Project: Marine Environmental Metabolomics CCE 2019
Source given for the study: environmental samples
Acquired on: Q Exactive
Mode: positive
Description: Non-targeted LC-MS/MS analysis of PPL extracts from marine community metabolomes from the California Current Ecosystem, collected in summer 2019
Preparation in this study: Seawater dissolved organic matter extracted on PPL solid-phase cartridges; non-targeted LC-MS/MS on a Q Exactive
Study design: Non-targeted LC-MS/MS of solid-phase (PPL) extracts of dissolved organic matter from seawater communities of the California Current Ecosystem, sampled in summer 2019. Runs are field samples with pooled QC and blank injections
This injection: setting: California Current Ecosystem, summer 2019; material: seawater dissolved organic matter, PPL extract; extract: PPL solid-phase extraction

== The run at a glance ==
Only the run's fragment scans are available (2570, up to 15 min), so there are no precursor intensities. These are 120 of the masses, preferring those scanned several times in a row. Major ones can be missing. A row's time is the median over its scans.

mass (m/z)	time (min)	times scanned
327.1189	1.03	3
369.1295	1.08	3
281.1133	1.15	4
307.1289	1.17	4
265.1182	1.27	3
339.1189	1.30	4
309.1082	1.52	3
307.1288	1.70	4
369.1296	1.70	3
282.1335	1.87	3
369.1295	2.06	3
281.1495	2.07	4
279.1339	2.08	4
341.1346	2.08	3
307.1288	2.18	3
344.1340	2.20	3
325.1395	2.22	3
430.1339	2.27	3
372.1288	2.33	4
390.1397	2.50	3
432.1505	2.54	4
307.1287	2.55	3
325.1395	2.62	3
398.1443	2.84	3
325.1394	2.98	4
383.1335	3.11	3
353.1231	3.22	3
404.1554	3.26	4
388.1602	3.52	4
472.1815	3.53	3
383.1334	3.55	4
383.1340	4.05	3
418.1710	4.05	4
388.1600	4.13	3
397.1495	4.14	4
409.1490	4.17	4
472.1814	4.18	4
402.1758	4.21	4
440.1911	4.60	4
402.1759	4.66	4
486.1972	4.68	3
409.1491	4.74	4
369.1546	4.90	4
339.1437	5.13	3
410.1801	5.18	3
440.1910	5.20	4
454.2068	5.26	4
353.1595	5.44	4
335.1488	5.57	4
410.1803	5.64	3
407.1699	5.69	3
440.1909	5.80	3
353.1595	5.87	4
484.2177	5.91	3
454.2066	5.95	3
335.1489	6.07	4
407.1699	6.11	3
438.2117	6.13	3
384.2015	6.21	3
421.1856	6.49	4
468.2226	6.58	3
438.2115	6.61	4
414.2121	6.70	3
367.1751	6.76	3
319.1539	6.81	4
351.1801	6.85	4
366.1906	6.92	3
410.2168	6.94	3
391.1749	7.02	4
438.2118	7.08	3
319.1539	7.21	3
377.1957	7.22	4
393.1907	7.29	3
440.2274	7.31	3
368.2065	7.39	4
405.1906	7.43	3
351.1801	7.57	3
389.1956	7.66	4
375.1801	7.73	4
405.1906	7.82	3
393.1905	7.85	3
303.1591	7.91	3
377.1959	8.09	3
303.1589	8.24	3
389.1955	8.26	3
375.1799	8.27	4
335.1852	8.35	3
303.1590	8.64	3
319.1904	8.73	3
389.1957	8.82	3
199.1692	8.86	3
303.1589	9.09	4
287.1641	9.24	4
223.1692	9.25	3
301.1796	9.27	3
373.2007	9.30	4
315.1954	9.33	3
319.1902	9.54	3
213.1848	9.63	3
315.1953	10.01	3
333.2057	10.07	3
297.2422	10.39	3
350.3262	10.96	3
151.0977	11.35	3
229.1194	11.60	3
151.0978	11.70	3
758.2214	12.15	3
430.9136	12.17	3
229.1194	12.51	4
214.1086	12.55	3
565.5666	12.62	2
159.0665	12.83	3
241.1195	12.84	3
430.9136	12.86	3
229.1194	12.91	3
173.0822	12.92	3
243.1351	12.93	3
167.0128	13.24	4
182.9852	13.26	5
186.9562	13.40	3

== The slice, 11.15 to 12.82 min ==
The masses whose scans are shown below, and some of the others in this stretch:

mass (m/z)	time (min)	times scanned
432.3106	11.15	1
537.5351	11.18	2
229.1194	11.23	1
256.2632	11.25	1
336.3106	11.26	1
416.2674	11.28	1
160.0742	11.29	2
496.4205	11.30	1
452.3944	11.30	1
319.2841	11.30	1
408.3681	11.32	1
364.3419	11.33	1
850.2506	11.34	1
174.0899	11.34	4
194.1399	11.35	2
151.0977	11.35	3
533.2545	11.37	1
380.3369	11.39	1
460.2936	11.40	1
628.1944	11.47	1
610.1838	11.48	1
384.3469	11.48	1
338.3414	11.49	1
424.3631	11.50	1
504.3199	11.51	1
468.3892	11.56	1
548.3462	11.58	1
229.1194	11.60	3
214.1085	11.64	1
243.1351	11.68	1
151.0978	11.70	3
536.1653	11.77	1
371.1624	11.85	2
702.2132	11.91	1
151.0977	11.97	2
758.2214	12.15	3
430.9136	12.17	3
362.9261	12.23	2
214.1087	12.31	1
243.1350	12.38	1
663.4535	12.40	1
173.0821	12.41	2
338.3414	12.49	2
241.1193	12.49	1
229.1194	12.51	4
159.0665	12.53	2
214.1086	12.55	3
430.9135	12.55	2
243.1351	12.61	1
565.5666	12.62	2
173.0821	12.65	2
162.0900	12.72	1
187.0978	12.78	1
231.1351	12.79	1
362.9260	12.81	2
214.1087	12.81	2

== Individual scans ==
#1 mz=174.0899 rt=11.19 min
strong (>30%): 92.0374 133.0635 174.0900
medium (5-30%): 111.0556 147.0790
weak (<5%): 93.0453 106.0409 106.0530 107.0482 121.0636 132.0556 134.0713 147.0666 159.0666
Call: Neutral losses: HCN to 147.0790. Low-mass fragments fit 159.0666 C8H7N4+, 147.0666 C7H7N4+, 134.0713 C7H8N3+, 132.0556 C7H6N3+.

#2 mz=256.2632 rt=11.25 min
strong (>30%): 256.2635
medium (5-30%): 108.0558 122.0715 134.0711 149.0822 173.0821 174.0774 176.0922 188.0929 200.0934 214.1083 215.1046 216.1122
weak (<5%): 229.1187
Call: Ion formula probably C16H34NO+. This scan alone may not settle the call.

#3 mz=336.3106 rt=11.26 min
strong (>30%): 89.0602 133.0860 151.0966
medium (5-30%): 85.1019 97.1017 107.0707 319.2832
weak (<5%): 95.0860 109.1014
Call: [M+NH4]+ of C18H38O4; probably Triethylene Glycol Monododecyl Ether, CCCCCCCCCCCCOCCOCCOCCO or a near isomer. Confidence 0.72.
Annotated peaks:
- 85.1019: C6H13+
- 95.0860: C7H11+
- 97.1017: C7H13+
- 107.0707: C4H11O3+
- 151.0966: C6H15O4+ (loss of C12H27N)

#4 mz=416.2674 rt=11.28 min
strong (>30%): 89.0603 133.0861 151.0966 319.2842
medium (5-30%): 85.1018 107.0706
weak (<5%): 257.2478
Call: [M+NH4]+ of C18H38O7S; probably 2-[2-(2-dodecoxyethoxy)ethoxy]ethyl hydrogen sulfate, CCCCCCCCCCCCOCCOCCOCCOS(=O)(=O)O or a near isomer. Confidence 0.70.
Annotated peaks:
- 85.1018: C6H13+
- 89.0603: C4H9O2+
- 107.0706: C4H11O3+
- 151.0966: C6H15O4+
- 257.2478: C16H33O2+
- 319.2842: C18H39O4+ (loss of H3NO3S)

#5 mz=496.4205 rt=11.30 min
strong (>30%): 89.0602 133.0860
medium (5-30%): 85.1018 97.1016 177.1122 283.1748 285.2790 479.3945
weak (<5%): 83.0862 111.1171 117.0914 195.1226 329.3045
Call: Tentatively 3,6,9,12,15,18-Hexaoxadotriacontan-1-ol, CCCCCCCCCCCCCCOCCOCCOCCOCCOCCOCCO or a related isomer (C26H54O7, [M+NH4]+). Confidence 0.59. Likely class: Organooxygen compounds.
Annotated peaks:
- 83.0862: C6H11+
- 85.1018: C6H13+
- 97.1016: C7H13+
- 479.3945: C26H55O7+ (loss of NH3)

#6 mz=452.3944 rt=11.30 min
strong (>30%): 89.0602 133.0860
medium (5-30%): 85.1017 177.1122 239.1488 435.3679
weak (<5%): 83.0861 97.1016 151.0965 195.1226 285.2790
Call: [M+NH4]+ of C24H50O6; probably CCCCCCCCCCCCCCOCCOCCOCCOCCOCCO or a near isomer. Confidence 0.73. Likely class: Organooxygen compounds.
Annotated peaks:
- 83.0861: C6H11+
- 85.1017: C6H13+
- 97.1016: C7H13+
- 151.0965: C6H15O4+
- 239.1488: C10H23O6+
- 435.3679: C24H51O6+ (loss of NH3)

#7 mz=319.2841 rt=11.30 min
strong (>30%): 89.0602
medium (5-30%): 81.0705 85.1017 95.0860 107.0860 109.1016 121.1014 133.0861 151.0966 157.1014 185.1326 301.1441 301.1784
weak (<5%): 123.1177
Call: Elutes with scan 3, and the two masses fit one molecule, C18H38O4, as [M+NH4]+ there and [M+H]+ here. [M+H]+ of C18H38O4; probably Triethylene Glycol Monododecyl Ether, CCCCCCCCCCCCOCCOCCOCCO or a near isomer. Confidence 0.77.
Annotated peaks:
- 81.0705: C6H9+
- 85.1017: C6H13+
- 95.0860: C7H11+
- 107.0860: C8H11+
- 109.1016: C8H13+
- 121.1014: C9H13+
- 123.1177: C9H15+
- 151.0966: C6H15O4+ (loss of C12H24)

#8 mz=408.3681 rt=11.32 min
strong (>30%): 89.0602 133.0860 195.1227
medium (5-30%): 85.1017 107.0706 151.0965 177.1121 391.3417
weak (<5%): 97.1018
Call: Tentatively 2-[2-[2-(2-tetradecoxyethoxy)ethoxy]ethoxy]ethanol, CCCCCCCCCCCCCCOCCOCCOCCOCCO or a related isomer (C22H46O5, [M+NH4]+). Confidence 0.69. Likely class: Organooxygen compounds.
Annotated peaks:
- 85.1017: C6H13+
- 107.0706: C4H11O3+
- 151.0965: C6H15O4+
- 195.1227: C8H19O5+
- 391.3417: C22H47O5+ (loss of NH3)

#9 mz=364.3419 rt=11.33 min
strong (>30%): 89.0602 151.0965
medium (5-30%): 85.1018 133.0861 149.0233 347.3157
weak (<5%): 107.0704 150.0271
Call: Tentatively 2-[2-(2-tetradecoxyethoxy)ethoxy]ethanol, CCCCCCCCCCCCCCOCCOCCOCCO or a related isomer (C20H42O4, [M+NH4]+). Confidence 0.61.
Annotated peaks:
- 85.1018: C6H13+
- 107.0704: C4H11O3+
- 151.0965: C6H15O4+
- 347.3157: C20H43O4+ (loss of NH3)

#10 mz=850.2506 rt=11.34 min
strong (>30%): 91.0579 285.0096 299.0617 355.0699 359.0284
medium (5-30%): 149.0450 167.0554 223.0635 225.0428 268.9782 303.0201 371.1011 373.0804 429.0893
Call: Likely siloxane background ion. Confidence 0.95.

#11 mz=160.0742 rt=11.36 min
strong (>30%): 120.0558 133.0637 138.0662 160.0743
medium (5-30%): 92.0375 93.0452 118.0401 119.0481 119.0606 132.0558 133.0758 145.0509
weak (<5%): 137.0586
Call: Neutral losses: HCN to 133.0637. Low-mass fragments fit 145.0509 C7H5N4+, 132.0558 C7H6N3+, 120.0558 C6H6N3+, 119.0606 C7H7N2+, 118.0401 C6H4N3+, 93.0452 C5H5N2+.

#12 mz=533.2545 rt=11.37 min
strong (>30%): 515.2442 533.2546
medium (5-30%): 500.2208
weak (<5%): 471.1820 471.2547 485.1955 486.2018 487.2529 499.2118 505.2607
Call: C33H33N4O3+; most likely C33H32N4O3 as [M+H]+. No structure assigned. Confidence 0.81. Likely class: Tetrapyrroles and derivatives.
Annotated peaks:
- 471.2547: C32H31N4+ (loss of CH2O3)
- 500.2208: C32H28N4O2+•
- 505.2607: C32H33N4O2+ (loss of CO)
- 515.2442: C33H31N4O2+ (loss of H2O)
- 533.2546: C33H33N4O3+ precursor

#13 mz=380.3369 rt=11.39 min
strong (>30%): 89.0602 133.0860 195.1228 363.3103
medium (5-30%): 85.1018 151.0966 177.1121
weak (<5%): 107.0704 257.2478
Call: [M+NH4]+ of C20H42O5; probably 3,6,9,12-Tetraoxatetracosan-1-ol, CCCCCCCCCCCCOCCOCCOCCOCCO or a near isomer. Confidence 0.83. Likely class: Organooxygen compounds.
Annotated peaks:
- 85.1018: C6H13+
- 107.0704: C4H11O3+
- 151.0966: C6H15O4+
- 195.1228: C8H19O5+ (loss of C12H27N)
- 363.3103: C20H43O5+ (loss of NH3)

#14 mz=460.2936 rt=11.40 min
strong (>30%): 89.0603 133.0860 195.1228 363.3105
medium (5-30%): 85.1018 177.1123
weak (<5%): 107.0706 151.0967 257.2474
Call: [M+NH4]+ of C20H42O8S; probably CCCCCCCCCCCCOCCOCCOCCOCCOS(=O)(=O)O or a near isomer. Confidence 0.75.
Annotated peaks:
- 85.1018: C6H13+
- 89.0603: C4H9O2+
- 107.0706: C4H11O3+
- 151.0967: C6H15O4+
- 177.1123: C8H17O4+
- 195.1228: C8H19O5+
- 257.2474: C16H33O2+
- 363.3105: C20H43O5+ (loss of H3NO3S)

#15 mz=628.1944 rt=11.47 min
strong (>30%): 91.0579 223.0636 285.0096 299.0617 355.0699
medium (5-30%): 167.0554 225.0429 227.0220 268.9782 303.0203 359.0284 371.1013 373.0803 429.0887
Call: Likely siloxane background ion. Confidence 0.95.

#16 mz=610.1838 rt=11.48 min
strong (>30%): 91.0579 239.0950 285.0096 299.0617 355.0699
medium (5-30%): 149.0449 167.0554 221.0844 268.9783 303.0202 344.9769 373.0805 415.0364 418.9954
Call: Likely siloxane background ion. Confidence 0.95.

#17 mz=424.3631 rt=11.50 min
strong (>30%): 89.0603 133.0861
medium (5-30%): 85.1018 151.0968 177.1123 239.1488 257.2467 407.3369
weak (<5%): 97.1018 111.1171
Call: [M+NH4]+ of C22H46O6; probably Laureth-5, CCCCCCCCCCCCOCCOCCOCCOCCOCCO or a near isomer. Confidence 0.82. Likely class: Organooxygen compounds.
Annotated peaks:
- 85.1018: C6H13+
- 97.1018: C7H13+
- 151.0968: C6H15O4+
- 239.1488: C10H23O6+ (loss of C12H27N)
- 407.3369: C22H47O6+ (loss of NH3)

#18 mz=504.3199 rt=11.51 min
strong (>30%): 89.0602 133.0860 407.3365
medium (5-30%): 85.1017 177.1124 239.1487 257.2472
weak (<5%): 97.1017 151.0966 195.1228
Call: [M+NH4]+ of C22H46O9S; probably C12-alkyl-5-ethoxy-sulfate, CCCCCCCCCCCCOCCOCCOCCOCCOCCOS(=O)(=O)O or a near isomer. Confidence 0.74. Likely class: Organic sulfuric acids and derivatives.
Annotated peaks:
- 85.1017: C6H13+
- 89.0602: C4H9O2+
- 151.0966: C6H15O4+
- 177.1124: C8H17O4+
- 239.1487: C10H23O6+
- 407.3365: C22H47O6+ (loss of H3NO3S)

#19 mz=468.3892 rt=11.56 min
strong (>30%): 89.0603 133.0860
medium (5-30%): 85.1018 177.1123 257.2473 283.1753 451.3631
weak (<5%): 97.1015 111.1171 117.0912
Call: C24H54NO7+; most likely C24H50O7 as [M+NH4]+. No structure assigned. Confidence 0.82. Likely class: Organooxygen compounds.
Annotated peaks:
- 85.1018: C6H13+
- 97.1015: C7H13+
- 257.2473: C16H33O2+
- 283.1753: C12H27O7+ (loss of C12H27N)
- 451.3631: C24H51O7+ (loss of NH3)
Possible structures for C24H50O7 [M+NH4]+ (probability):
- 38% Hexaethylene glycol monododecyl ether, CCCCCCCCCCCCOCCOCCOCCOCCOCCOCCO
- 5% CCCCCCCCCCC(C)OCCOCCOCCOCCOCCOCCO (in silico)
- 57% not listed

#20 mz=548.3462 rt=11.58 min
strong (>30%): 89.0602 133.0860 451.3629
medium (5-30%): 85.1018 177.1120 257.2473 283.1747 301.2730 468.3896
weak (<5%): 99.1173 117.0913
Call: Tentatively CCCCCCCCCCCCOCCOCCOCCOCCOCCOCCOS(=O)(=O)O or a related isomer (C24H50O10S, [M+NH4]+). Confidence 0.70. Likely class: Organic sulfuric acids and derivatives.
Annotated peaks:
- 85.1018: C6H13+
- 89.0602: C4H9O2+
- 177.1120: C8H17O4+
- 257.2473: C16H33O2+
- 451.3629: C24H51O7+ (loss of H3NO3S)

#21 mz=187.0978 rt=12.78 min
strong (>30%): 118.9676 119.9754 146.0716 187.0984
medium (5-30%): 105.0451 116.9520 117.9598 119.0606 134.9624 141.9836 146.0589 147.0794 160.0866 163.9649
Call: Ion formula probably C10H11N4+.

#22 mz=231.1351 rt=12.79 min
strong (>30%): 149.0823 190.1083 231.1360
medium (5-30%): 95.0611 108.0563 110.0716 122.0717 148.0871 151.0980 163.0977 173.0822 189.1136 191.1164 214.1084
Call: Ion formula probably C11H15N6+. Confidence 0.57.
Annotated peaks:
- 95.0611: C5H7N2+ (loss of C6H8N4)
- 108.0563: C5H6N3+ (loss of C6H9N3)
- 110.0716: C5H8N3+ (loss of C6H7N3)
- 122.0717: C6H8N3+ (loss of C5H7N3)
- 148.0871: C8H10N3+ (loss of C3H5N3)
- 149.0823: C7H9N4+ (loss of C4H6N2)
- 151.0980: C7H11N4+ (loss of C4H4N2)
- 163.0977: C8H11N4+ (loss of C3H4N2)
- 173.0822: C9H9N4+ (loss of C2H6N2)
- 189.1136: C10H13N4+ (loss of CH2N2)
- 191.1164: C9H13N5+•
- 214.1084: C11H12N5+ (loss of NH3)
- 231.1360: C11H15N6+ precursor

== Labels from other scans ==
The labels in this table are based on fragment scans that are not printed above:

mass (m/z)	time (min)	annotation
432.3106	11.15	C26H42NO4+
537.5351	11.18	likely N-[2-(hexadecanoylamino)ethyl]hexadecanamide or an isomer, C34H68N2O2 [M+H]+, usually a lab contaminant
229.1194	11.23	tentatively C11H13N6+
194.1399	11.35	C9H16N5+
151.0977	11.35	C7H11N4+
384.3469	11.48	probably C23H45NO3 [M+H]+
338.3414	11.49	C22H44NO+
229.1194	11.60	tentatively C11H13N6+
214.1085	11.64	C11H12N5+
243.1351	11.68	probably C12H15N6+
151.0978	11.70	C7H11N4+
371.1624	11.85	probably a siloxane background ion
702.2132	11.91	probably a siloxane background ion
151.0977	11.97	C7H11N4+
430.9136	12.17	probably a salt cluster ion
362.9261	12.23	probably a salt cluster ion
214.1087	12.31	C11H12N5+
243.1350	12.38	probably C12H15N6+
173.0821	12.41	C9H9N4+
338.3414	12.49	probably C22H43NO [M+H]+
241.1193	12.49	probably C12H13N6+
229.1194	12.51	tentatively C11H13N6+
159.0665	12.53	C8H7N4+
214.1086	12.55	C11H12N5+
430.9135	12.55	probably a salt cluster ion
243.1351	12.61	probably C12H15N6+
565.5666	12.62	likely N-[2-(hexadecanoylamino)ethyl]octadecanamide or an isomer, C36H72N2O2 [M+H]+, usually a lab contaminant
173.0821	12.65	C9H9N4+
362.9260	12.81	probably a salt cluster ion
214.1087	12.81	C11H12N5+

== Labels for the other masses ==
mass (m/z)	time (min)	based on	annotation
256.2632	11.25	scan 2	tentatively C16H34NO+
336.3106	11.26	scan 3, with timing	probably [M+NH4]+ of the molecule that gives 319.2841 (likely Triethylene Glycol Monododecyl Ether or an isomer), usually a lab contaminant
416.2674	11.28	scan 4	likely 2-[2-(2-dodecoxyethoxy)ethoxy]ethyl hydrogen sulfate or an isomer, C18H38O7S [M+NH4]+, usually a lab contaminant
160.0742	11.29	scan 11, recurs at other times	no label (perhaps background, or a peak's tail)
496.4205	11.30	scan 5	tentatively 3,6,9,12,15,18-Hexaoxadotriacontan-1-ol or an isomer, C26H54O7 [M+NH4]+, usually a lab contaminant
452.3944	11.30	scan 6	likely CCCCCCCCCCCCCCOCCOCCOCCOCCOCCO or an isomer, C24H50O6 [M+NH4]+, usually a lab contaminant
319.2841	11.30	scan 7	likely Triethylene Glycol Monododecyl Ether or an isomer, C18H38O4 [M+H]+, usually a lab contaminant
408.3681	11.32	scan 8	tentatively 2-[2-[2-(2-tetradecoxyethoxy)ethoxy]ethoxy]ethanol or an isomer, C22H46O5 [M+NH4]+, usually a lab contaminant
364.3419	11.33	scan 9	tentatively 2-[2-(2-tetradecoxyethoxy)ethoxy]ethanol or an isomer, C20H42O4 [M+NH4]+, usually a lab contaminant
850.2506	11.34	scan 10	probably a siloxane background ion
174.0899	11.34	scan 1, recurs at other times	no label (perhaps background, or a peak's tail)
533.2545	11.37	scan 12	probably C33H32N4O3 [M+H]+
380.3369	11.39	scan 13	likely 3,6,9,12-Tetraoxatetracosan-1-ol or an isomer, C20H42O5 [M+NH4]+, usually a lab contaminant
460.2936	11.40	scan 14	likely CCCCCCCCCCCCOCCOCCOCCOCCOS(=O)(=O)O or an isomer, C20H42O8S [M+NH4]+, usually a lab contaminant
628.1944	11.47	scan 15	probably a siloxane background ion
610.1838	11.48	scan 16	probably a siloxane background ion
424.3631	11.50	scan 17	likely Laureth-5 or an isomer, C22H46O6 [M+NH4]+, usually a lab contaminant
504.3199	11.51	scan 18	likely C12-alkyl-5-ethoxy-sulfate or an isomer, C22H46O9S [M+NH4]+, usually a lab contaminant
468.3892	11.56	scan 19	probably C24H50O7 [M+NH4]+, in a PEG-type series, so probably a contaminant
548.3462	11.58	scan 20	tentatively CCCCCCCCCCCCOCCOCCOCCOCCOCCOCCOS(=O)(=O)O or an isomer, C24H50O10S [M+NH4]+, usually a lab contaminant
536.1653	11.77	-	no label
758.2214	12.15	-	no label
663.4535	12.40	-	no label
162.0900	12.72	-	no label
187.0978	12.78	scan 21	tentatively C10H11N4+
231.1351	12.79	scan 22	tentatively C11H15N6+

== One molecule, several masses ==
- At 11.30 min, 2 masses probably come from one molecule, likely Triethylene Glycol Monododecyl Ether or an isomer (C18H38O4), usually a lab contaminant: 319.2841 [M+H]+ and 336.3106 [M+NH4]+.